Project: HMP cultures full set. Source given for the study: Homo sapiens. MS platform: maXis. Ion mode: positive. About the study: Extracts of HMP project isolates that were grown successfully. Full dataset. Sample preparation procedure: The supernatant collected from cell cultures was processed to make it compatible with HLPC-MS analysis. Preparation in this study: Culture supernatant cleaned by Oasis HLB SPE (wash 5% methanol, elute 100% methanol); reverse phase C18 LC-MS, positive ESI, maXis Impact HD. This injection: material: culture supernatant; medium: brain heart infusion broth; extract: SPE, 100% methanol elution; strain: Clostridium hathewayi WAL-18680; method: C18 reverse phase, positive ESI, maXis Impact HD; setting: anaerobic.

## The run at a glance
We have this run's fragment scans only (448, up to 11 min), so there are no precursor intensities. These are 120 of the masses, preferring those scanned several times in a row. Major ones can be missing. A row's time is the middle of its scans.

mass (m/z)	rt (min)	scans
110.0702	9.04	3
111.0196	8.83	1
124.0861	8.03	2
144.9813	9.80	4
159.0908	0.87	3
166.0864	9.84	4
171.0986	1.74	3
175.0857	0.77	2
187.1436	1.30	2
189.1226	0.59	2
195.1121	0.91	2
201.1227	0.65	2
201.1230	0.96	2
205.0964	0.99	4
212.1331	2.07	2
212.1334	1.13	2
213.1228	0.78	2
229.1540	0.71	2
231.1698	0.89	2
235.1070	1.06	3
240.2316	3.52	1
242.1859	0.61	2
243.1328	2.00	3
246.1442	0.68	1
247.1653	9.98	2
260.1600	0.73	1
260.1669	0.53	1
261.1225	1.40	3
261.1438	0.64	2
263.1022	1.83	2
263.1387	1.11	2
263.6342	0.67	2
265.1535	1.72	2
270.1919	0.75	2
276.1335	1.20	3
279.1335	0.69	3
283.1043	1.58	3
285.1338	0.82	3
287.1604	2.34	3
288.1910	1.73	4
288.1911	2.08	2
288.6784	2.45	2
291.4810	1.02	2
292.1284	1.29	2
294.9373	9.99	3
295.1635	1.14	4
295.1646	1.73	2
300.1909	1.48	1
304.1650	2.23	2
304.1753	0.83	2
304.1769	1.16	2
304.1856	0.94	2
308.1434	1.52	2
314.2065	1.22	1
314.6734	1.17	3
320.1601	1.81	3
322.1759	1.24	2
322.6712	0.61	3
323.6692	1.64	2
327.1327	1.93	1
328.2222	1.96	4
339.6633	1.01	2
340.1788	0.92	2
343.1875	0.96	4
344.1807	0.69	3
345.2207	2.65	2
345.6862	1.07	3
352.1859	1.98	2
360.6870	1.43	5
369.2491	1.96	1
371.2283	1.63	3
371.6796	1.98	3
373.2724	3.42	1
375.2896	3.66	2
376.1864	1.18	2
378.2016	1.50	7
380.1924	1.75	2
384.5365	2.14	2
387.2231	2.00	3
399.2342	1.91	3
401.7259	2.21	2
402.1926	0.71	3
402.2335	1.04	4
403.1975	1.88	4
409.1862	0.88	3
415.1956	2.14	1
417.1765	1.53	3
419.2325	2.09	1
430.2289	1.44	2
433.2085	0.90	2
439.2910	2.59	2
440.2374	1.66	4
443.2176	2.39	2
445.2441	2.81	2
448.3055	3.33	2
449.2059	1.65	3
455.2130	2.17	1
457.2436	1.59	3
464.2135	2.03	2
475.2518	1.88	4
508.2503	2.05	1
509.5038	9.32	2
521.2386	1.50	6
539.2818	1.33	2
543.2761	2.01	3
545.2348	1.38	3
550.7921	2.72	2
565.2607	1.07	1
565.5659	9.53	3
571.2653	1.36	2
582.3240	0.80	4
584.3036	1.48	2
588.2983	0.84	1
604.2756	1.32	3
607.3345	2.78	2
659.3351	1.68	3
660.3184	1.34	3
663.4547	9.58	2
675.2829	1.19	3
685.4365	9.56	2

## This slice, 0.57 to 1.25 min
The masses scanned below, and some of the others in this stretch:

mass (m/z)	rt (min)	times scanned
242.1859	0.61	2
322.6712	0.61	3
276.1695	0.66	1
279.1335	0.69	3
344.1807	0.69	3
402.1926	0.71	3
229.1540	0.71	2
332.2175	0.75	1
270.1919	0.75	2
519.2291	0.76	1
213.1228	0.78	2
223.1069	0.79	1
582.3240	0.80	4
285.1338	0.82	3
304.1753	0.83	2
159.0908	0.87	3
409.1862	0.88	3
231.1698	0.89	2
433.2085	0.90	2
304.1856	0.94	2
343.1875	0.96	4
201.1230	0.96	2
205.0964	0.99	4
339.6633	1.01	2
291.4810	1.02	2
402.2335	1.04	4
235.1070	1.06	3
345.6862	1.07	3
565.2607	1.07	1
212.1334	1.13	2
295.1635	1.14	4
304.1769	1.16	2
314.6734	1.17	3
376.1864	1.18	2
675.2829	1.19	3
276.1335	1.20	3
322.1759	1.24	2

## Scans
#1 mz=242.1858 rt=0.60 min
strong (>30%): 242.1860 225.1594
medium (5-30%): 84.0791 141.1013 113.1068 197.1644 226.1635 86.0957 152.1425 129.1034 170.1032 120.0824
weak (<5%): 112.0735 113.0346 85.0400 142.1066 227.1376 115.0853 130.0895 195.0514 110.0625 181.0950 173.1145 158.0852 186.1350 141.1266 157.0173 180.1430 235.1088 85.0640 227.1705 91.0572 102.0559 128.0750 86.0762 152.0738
Ion C12H24N3O2+, likely [M+H]+ of C12H23N3O2; structure open.
Fragment ions:
86.0957: C5H12N+
113.0346: C4H5N2O2+
113.1068: C6H13N2+
141.1013: C7H13N2O+
152.1425: C10H18N+
197.1644: C11H21N2O+
225.1594: C12H21N2O2+
242.1860: C12H24N3O2+ precursor
Ranked candidates for C12H23N3O2 [M+H]+:
3-(4-aminobutyl)-6-(2-methylpropyl)piperazine-2,5-dione, CC(C)CC1NC(=O)C(CCCCN)NC1=O 0.40
3-(4-aminobutyl)-6-[(2S)-butan-2-yl]piperazine-2,5-dione, CCC(C)C1NC(=O)C(CCCCN)NC1=O (in silico) 0.10
something else 0.50

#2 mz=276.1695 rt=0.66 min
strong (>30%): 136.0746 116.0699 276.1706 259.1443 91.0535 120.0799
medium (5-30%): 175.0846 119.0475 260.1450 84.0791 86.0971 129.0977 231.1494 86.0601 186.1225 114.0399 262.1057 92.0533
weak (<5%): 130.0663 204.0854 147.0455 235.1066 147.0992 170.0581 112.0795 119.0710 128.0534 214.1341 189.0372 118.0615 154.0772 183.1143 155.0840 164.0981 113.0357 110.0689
Ion C15H22N3O2+, likely [M+H]+ of C15H21N3O2; structure open. Class: Carboxylic acids and derivatives.
Fragment ions:
86.0601: C4H8NO+
86.0971: C5H12N+
91.0535: C7H7+
116.0699: C5H10NO2+
119.0475: C6H5N3+•
136.0746: C8H10NO+
186.1225: C8H16N3O2+
231.1494: C14H19N2O+
259.1443: C15H19N2O2+
276.1706: C15H22N3O2+ precursor
Ranked candidates for C15H21N3O2 [M+H]+:
3-(4-aminobutyl)-6-benzylpiperazine-2,5-dione, NCCCCC1NC(=O)C(Cc2ccccc2)NC1=O 0.22
CC(C)C1(C)N=C(C(N)Cc2ccc(O)cc2)NC1=O 0.06
something else 0.72

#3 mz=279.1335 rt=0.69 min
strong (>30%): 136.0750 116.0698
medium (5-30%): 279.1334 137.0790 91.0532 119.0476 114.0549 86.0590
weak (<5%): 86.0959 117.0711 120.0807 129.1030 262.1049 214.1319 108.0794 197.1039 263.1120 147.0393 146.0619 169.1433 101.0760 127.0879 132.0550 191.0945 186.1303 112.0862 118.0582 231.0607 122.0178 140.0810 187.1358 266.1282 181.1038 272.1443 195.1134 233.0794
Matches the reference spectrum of tyrosyl-proline. Formula C14H18N2O4, ion [M+H]+, structure NC(Cc1ccc(O)cc1)C(=O)N1CCCC1C(=O)O. Class: Organic acids and derivatives / Carboxylic acids and derivatives.
Fragment ions:
86.0959: C5H12N+
91.0532: C7H7+ benzyl/tropylium
114.0549: C5H8NO2+ (piece *N1CCCC1C(=O)O)
116.0698: C5H10NO2+ (piece *N1CCCC1C(=O)O)
119.0476: C8H7O+
136.0750: C8H10NO+ tyrosine immonium
147.0393: C4H7N2O4+
262.1049: C14H16NO4+
279.1334: C14H19N2O4+ precursor

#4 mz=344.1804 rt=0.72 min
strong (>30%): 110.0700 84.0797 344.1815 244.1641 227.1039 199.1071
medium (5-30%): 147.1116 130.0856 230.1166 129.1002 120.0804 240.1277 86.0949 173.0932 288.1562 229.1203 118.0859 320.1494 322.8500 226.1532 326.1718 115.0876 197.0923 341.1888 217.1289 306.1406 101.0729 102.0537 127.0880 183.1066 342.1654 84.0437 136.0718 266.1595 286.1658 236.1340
Ion C15H26N3O6+, likely [M+H]+ of C15H25N3O6; structure open.
Fragment ions:
84.0437: C4H6NO+
84.0797: C5H10N+
102.0537: C4H8NO2+
110.0700: C5H8N3+
118.0859: C5H12NO2+
130.0856: C6H12NO2+
136.0718: C3H10N3O3+
147.1116: C6H15N2O2+
173.0932: C10H11N3+•
197.0923: C9H13N2O3+
199.1071: C9H15N2O3+
226.1532: C11H20N3O2+
227.1039: C13H13N3O+•
229.1203: C13H15N3O+•
230.1166: C14H16NO2+
244.1641: C11H22N3O3+
266.1595: C11H24NO6+
286.1658: C14H24NO5+
326.1718: C15H24N3O5+
344.1815: C15H26N3O6+ precursor

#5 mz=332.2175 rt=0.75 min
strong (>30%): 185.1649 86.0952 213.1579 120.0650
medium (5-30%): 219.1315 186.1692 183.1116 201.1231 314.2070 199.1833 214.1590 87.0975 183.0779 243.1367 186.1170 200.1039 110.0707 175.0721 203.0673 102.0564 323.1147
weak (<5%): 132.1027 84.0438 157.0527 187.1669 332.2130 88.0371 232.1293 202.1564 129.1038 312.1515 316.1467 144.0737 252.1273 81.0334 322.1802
Ion C15H30N3O5+, likely [M+H]+ of C15H29N3O5; structure open. Class: Polypeptides.
Fragment ions:
84.0438: C4H6NO+
86.0952: C5H12N+
110.0707: C5H8N3+
132.1027: C6H14NO2+
175.0721: C6H11N2O4+
183.1116: C9H15N2O2+
185.1649: C10H21N2O+
201.1231: C9H17N2O3+
213.1579: C11H21N2O2+
232.1293: C9H18N3O4+
314.2070: C15H28N3O4+
332.2130: C15H30N3O5+ precursor
Ranked candidates for C15H29N3O5 [M+H]+:
Ile-Val-Thr, CCC(C)C(N)C(=O)NC(C(=O)NC(C(=O)O)C(C)O)C(C)C 0.26
Leu-Val-Thr, CC(C)CC(N)C(=O)NC(C(=O)NC(C(=O)O)C(C)O)C(C)C 0.21
something else 0.53

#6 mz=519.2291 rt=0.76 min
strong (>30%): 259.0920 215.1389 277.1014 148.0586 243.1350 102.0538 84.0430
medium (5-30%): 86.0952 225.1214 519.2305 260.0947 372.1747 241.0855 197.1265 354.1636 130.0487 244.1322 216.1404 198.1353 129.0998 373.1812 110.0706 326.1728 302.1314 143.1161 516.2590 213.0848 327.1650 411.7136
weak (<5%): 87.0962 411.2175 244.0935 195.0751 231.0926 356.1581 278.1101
Ion C21H35N4O11+, likely [M+H]+ of C21H34N4O11; structure open. Class: Polypeptides.
Fragment ions:
86.0952: C5H12N+
102.0538: C4H8NO2+
110.0706: C5H8N3+
130.0487: C5H8NO3+
195.0751: C9H11N2O3+
197.1265: C10H17N2O2+
213.0848: C9H13N2O4+
215.1389: C10H19N2O3+
225.1214: C11H17N2O3+
241.0855: C15H13O3+
243.1350: C11H19N2O4+
244.1322: C15H18NO2+
259.0920: C10H15N2O6+
277.1014: C10H17N2O7+
326.1728: C20H24NO3+
354.1636: C16H24N3O6+
356.1581: C19H22N3O4+
372.1747: C16H26N3O7+
373.1812: C13H29N2O10+
519.2305: C21H35N4O11+ precursor
Ranked candidates for C21H34N4O11 [M+H]+:
CC(C)CC(NC(=O)C(N)CCC(=O)O)C(=O)NC(CCC(=O)O)C(=O)NC(CCC(=O)O)C(=O)O (in silico) 0.10
CCC(C)C(NC(=O)C(N)CCC(=O)O)C(=O)NC(CCC(=O)O)C(=O)NC(CCC(=O)O)C(=O)O (in silico) 0.03
something else 0.87

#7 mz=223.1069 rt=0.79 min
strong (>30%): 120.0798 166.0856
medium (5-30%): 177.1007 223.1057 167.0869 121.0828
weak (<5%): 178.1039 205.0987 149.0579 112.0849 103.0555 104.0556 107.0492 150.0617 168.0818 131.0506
Putatively Glycyl-L-phenylalanine (C11H14N2O3, [M+H]+): NCC(=O)NC(Cc1ccccc1)C(=O)O. (Organic acids and derivatives / Carboxylic acids and derivatives).
Fragment ions:
166.0856: C9H12NO2+ (piece *NC(Cc1ccccc1)C(=O)O)
177.1007: C10H13N2O+
223.1057: C11H15N2O3+ precursor

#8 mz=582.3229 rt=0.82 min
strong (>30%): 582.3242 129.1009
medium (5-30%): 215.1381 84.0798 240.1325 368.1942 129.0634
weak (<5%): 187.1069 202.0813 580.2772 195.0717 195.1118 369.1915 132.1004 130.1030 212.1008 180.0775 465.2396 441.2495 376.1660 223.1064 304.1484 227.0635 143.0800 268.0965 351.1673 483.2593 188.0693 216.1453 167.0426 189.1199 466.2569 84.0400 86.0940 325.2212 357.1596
Ion C26H44N7O8+, likely [M+H]+ of C26H43N7O8; structure open. Class: Polypeptides.
Fragment ions:
84.0798: C5H10N+
129.1009: C6H13N2O+
187.1069: C8H15N2O3+
195.0717: C4H11N4O5+
195.1118: C10H15N2O2+
202.0813: C7H12N3O4+
215.1381: C10H19N2O3+
240.1325: C11H18N3O3+
368.1942: C16H26N5O5+
369.1915: C19H29O7+
582.3242: C26H44N7O8+ precursor

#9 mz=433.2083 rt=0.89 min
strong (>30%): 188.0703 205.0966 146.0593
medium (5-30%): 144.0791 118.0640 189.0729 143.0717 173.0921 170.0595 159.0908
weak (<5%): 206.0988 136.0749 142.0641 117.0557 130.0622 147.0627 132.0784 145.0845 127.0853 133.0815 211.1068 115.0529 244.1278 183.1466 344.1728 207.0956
Ion C21H29N4O6+, likely [M+H]+ of C21H28N4O6; structure open.
Fragment ions:
118.0640: C8H8N+
136.0749: C8H10NO+
142.0641: C10H8N+
146.0593: C9H8NO+
159.0908: C10H11N2+
170.0595: C11H8NO+
173.0921: C7H13N2O3+
188.0703: C11H10NO2+
205.0966: C11H13N2O2+

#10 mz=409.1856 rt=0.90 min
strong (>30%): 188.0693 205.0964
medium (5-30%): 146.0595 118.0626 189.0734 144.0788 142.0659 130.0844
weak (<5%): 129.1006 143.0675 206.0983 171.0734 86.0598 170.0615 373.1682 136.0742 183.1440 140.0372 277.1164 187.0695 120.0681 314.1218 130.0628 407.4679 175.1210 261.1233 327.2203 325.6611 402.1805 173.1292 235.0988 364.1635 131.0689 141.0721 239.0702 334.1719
Ion formula C22H25N4O4+; adduct and structure open. Class: Indoles and derivatives.
Fragment ions:
129.1006: C6H13N2O+
142.0659: C10H8N+
146.0595: C9H8NO+
188.0693: C11H10NO2+
205.0964: C11H13N2O2+

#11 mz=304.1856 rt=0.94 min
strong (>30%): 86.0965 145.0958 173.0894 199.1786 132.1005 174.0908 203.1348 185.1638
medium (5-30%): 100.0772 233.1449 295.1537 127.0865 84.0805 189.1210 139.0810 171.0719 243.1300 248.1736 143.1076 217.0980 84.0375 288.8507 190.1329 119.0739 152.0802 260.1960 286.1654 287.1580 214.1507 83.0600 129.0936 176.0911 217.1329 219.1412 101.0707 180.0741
Ion C13H26N3O5+, likely [M+H]+ of C13H25N3O5; structure open.
Fragment ions:
83.0600: C4H7N2+
84.0805: C5H10N+
86.0965: C5H12N+
101.0707: C4H9N2O+
127.0865: C6H11N2O+
132.1005: C6H14NO2+
145.0958: C6H13N2O2+
152.0802: C7H10N3O+
176.0911: C7H14NO4+
185.1638: C10H21N2O+
190.1329: C11H16N3+
199.1786: C11H23N2O+
260.1960: C12H26N3O3+
287.1580: C13H23N2O5+

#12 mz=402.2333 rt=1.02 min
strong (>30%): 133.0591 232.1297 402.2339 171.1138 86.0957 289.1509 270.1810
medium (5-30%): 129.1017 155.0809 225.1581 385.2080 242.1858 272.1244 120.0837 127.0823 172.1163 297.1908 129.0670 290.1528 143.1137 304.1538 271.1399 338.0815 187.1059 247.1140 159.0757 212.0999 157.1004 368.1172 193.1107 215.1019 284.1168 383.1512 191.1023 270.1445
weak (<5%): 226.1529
Ion C17H32N5O6+, likely [M+H]+ of C17H31N5O6; structure open. Class: Polypeptides.
Fragment ions:
86.0957: C5H12N+
129.1017: C6H13N2O+
155.0809: C7H11N2O2+
157.1004: C12H13+
159.0757: C6H11N2O3+
191.1023: C7H15N2O4+
215.1019: C9H15N2O4+
225.1581: C12H21N2O2+
226.1529: C11H20N3O2+
242.1858: C12H24N3O2+
270.1445: C12H20N3O4+
270.1810: C13H24N3O3+
271.1399: C11H19N4O4+
272.1244: C11H18N3O5+
289.1509: C11H21N4O5+
297.1908: C14H25N4O3+
385.2080: C17H29N4O6+
402.2339: C17H32N5O6+ precursor
Ranked candidates for C17H31N5O6 [M+H]+:
CCC(C)C(N)C(=O)NCC(=O)NC(C(=O)NC(CC(N)=O)C(=O)O)C(C)C (in silico) 0.07
CC(C)CC(N)C(=O)NCC(=O)NC(C(=O)NC(CC(N)=O)C(=O)O)C(C)C (in silico) 0.05
something else 0.88

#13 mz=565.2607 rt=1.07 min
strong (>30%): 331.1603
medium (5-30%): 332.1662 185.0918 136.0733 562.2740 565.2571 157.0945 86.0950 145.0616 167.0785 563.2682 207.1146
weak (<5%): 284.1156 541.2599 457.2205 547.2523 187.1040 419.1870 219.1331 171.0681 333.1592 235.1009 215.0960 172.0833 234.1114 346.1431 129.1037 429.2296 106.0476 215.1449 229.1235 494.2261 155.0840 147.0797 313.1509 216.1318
Ion C25H37N6O9+, likely [M+H]+ of C25H36N6O9; structure open. Class: Polypeptides.
Fragment ions:
86.0950: C5H12N+
145.0616: C5H9N2O3+
185.0918: C8H13N2O3+
207.1146: C16H15+
284.1156: C19H14N3+
331.1603: C13H23N4O6+
457.2205: C22H29N6O5+
547.2523: C25H35N6O8+
565.2571: C25H37N6O9+ precursor
Ranked candidates for C25H36N6O9 [M+H]+:
CC(N)C(=O)NC(Cc1ccc(O)cc1)C(=O)N1CCCC1C(=O)NC(CO)C(=O)NCC(=O)NC(C)C(=O)O (in silico) 0.10
CC(NC(=O)CNC(=O)C(CO)NC(=O)C1CCCN1C(=O)C(C)NC(=O)C(N)Cc1ccc(O)cc1)C(=O)O (in silico) 0.03
something else 0.87

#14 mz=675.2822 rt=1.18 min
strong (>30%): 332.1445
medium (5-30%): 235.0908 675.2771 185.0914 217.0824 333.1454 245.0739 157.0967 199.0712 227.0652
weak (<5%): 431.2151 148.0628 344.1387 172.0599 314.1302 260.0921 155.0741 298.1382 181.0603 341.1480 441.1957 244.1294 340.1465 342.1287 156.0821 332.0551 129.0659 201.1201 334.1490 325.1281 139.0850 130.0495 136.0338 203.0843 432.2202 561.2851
Ion C27H43N6O14+, likely [M+H]+ of C27H42N6O14; structure open. Class: Polypeptides.
Fragment ions:
157.0967: C7H13N2O2+
185.0914: C8H13N2O3+
235.0908: C8H15N2O6+
675.2771: C27H43N6O14+ precursor

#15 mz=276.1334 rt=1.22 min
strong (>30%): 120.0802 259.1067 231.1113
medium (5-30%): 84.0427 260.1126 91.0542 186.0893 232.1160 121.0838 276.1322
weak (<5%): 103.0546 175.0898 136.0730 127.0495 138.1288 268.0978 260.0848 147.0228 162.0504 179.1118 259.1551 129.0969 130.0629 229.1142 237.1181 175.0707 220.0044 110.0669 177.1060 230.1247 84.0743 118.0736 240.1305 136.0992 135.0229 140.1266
Ion formula C14H18N3O3+; adduct and structure open. Class: Carboxylic acids and derivatives.
Fragment ions:
91.0542: C7H7+
231.1113: C13H15N2O2+
259.1067: C14H15N2O3+
276.1322: C14H18N3O3+ precursor

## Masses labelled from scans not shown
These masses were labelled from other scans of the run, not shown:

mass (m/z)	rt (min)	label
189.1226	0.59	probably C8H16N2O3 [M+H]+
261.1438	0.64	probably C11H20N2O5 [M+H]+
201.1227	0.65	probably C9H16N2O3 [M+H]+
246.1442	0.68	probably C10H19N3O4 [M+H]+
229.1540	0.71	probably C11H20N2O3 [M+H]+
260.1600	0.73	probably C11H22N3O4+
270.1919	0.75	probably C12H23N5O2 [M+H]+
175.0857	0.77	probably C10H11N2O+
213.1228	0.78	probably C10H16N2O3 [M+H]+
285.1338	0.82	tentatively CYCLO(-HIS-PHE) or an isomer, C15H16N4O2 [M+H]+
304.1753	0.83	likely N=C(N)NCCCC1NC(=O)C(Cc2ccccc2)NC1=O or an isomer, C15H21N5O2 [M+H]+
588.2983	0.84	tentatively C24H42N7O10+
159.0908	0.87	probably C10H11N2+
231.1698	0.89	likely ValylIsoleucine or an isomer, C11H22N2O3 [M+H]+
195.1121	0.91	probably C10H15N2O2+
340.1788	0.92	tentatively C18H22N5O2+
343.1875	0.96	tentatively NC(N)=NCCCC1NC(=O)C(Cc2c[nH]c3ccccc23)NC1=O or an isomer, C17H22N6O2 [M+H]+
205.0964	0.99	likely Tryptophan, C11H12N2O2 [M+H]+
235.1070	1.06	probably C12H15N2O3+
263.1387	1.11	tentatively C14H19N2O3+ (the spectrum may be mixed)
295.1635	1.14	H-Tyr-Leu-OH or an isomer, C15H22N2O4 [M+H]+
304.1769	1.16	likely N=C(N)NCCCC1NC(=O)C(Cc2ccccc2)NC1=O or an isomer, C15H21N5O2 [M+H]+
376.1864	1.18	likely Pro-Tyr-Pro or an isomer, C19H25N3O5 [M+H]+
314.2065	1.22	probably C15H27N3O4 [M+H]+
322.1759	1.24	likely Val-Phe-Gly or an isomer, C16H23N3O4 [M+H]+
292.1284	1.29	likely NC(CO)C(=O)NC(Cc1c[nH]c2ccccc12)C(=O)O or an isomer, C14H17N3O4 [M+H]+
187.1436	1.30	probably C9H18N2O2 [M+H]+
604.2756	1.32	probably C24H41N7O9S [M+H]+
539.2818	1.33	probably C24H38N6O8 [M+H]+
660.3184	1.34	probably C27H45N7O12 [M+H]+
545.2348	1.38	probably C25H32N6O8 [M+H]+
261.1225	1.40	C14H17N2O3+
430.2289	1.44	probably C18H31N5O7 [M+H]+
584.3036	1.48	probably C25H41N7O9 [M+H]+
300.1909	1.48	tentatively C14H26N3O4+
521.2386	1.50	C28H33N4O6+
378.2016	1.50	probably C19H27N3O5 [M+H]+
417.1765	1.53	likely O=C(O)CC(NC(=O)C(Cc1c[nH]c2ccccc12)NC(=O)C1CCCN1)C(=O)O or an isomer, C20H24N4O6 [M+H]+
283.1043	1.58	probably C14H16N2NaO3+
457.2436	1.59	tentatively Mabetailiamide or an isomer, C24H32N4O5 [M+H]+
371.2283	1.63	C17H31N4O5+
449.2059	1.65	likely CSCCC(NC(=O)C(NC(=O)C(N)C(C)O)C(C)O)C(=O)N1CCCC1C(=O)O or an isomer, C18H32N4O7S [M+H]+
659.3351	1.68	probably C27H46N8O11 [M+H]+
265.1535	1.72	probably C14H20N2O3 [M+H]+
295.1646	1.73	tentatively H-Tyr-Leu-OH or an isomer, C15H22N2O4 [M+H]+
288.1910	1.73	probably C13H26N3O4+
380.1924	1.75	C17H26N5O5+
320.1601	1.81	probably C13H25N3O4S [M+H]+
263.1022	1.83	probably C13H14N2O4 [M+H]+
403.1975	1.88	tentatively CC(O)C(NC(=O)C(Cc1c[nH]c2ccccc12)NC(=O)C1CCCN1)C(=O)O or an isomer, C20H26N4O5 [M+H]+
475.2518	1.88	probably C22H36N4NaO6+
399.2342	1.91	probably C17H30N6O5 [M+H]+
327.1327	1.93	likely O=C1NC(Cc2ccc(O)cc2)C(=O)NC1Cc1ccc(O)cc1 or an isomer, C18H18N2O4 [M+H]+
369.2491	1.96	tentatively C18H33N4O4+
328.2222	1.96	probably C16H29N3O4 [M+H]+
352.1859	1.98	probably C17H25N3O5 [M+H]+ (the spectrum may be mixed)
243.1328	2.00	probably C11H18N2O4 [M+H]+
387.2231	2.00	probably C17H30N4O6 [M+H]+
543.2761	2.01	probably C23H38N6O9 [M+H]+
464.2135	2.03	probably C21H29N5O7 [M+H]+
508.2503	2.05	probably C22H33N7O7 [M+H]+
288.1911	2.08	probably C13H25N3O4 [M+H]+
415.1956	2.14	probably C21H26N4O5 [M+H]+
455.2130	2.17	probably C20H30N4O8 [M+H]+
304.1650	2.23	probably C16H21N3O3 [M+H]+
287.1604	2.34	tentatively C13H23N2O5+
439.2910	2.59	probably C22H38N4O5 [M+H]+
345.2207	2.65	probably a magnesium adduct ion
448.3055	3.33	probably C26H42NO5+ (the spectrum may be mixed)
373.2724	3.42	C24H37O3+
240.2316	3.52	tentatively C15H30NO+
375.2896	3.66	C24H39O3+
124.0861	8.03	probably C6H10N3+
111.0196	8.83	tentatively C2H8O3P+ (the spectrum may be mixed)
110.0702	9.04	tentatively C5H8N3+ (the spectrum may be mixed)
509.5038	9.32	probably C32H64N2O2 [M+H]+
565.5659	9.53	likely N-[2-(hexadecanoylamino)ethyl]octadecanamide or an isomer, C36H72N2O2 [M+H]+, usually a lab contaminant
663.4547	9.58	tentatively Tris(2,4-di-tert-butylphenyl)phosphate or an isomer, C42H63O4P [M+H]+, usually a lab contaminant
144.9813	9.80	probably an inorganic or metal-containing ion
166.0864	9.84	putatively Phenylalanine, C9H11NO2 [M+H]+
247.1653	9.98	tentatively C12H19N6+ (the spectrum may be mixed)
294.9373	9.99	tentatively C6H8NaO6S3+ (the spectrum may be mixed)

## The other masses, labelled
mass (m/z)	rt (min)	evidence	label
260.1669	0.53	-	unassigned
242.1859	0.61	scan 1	probably C12H23N3O2 [M+H]+
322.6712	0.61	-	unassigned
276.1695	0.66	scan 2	probably C15H21N3O2 [M+H]+
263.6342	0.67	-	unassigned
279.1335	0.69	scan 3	putatively tyrosyl-proline, C14H18N2O4 [M+H]+
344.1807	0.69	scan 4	probably C15H25N3O6 [M+H]+
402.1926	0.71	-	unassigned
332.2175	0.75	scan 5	probably C15H29N3O5 [M+H]+
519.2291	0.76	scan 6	probably C21H34N4O11 [M+H]+
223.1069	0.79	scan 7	putatively Glycyl-L-phenylalanine, C11H14N2O3 [M+H]+
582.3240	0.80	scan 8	probably C26H43N7O8 [M+H]+
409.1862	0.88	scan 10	C22H25N4O4+
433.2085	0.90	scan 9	probably C21H28N4O6 [M+H]+
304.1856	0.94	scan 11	probably C13H25N3O5 [M+H]+
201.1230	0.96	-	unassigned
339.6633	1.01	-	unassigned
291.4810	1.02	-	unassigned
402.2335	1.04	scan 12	probably C17H31N5O6 [M+H]+
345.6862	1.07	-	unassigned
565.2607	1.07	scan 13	probably C25H36N6O9 [M+H]+
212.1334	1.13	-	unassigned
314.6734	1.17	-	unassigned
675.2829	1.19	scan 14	probably C27H42N6O14 [M+H]+
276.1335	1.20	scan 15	C14H18N3O3+
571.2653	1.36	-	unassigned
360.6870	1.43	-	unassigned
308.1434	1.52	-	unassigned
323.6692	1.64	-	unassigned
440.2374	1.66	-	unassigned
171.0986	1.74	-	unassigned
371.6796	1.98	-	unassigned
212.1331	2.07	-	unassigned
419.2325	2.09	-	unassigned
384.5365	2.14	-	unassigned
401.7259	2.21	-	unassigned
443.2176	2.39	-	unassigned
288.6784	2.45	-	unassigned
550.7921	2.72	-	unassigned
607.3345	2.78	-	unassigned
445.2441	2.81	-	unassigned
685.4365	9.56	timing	probably [M+Na]+ of the molecule that gives 663.4547 (tentatively Tris(2,4-di-tert-butylphenyl)phosphate or an isomer), usually a lab contaminant

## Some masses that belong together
- At 9.58 min, 2 masses probably come from one molecule, tentatively Tris(2,4-di-tert-butylphenyl)phosphate or an isomer (C42H63O4P), usually a lab contaminant: 663.4547 [M+H]+ and 685.4365 [M+Na]+.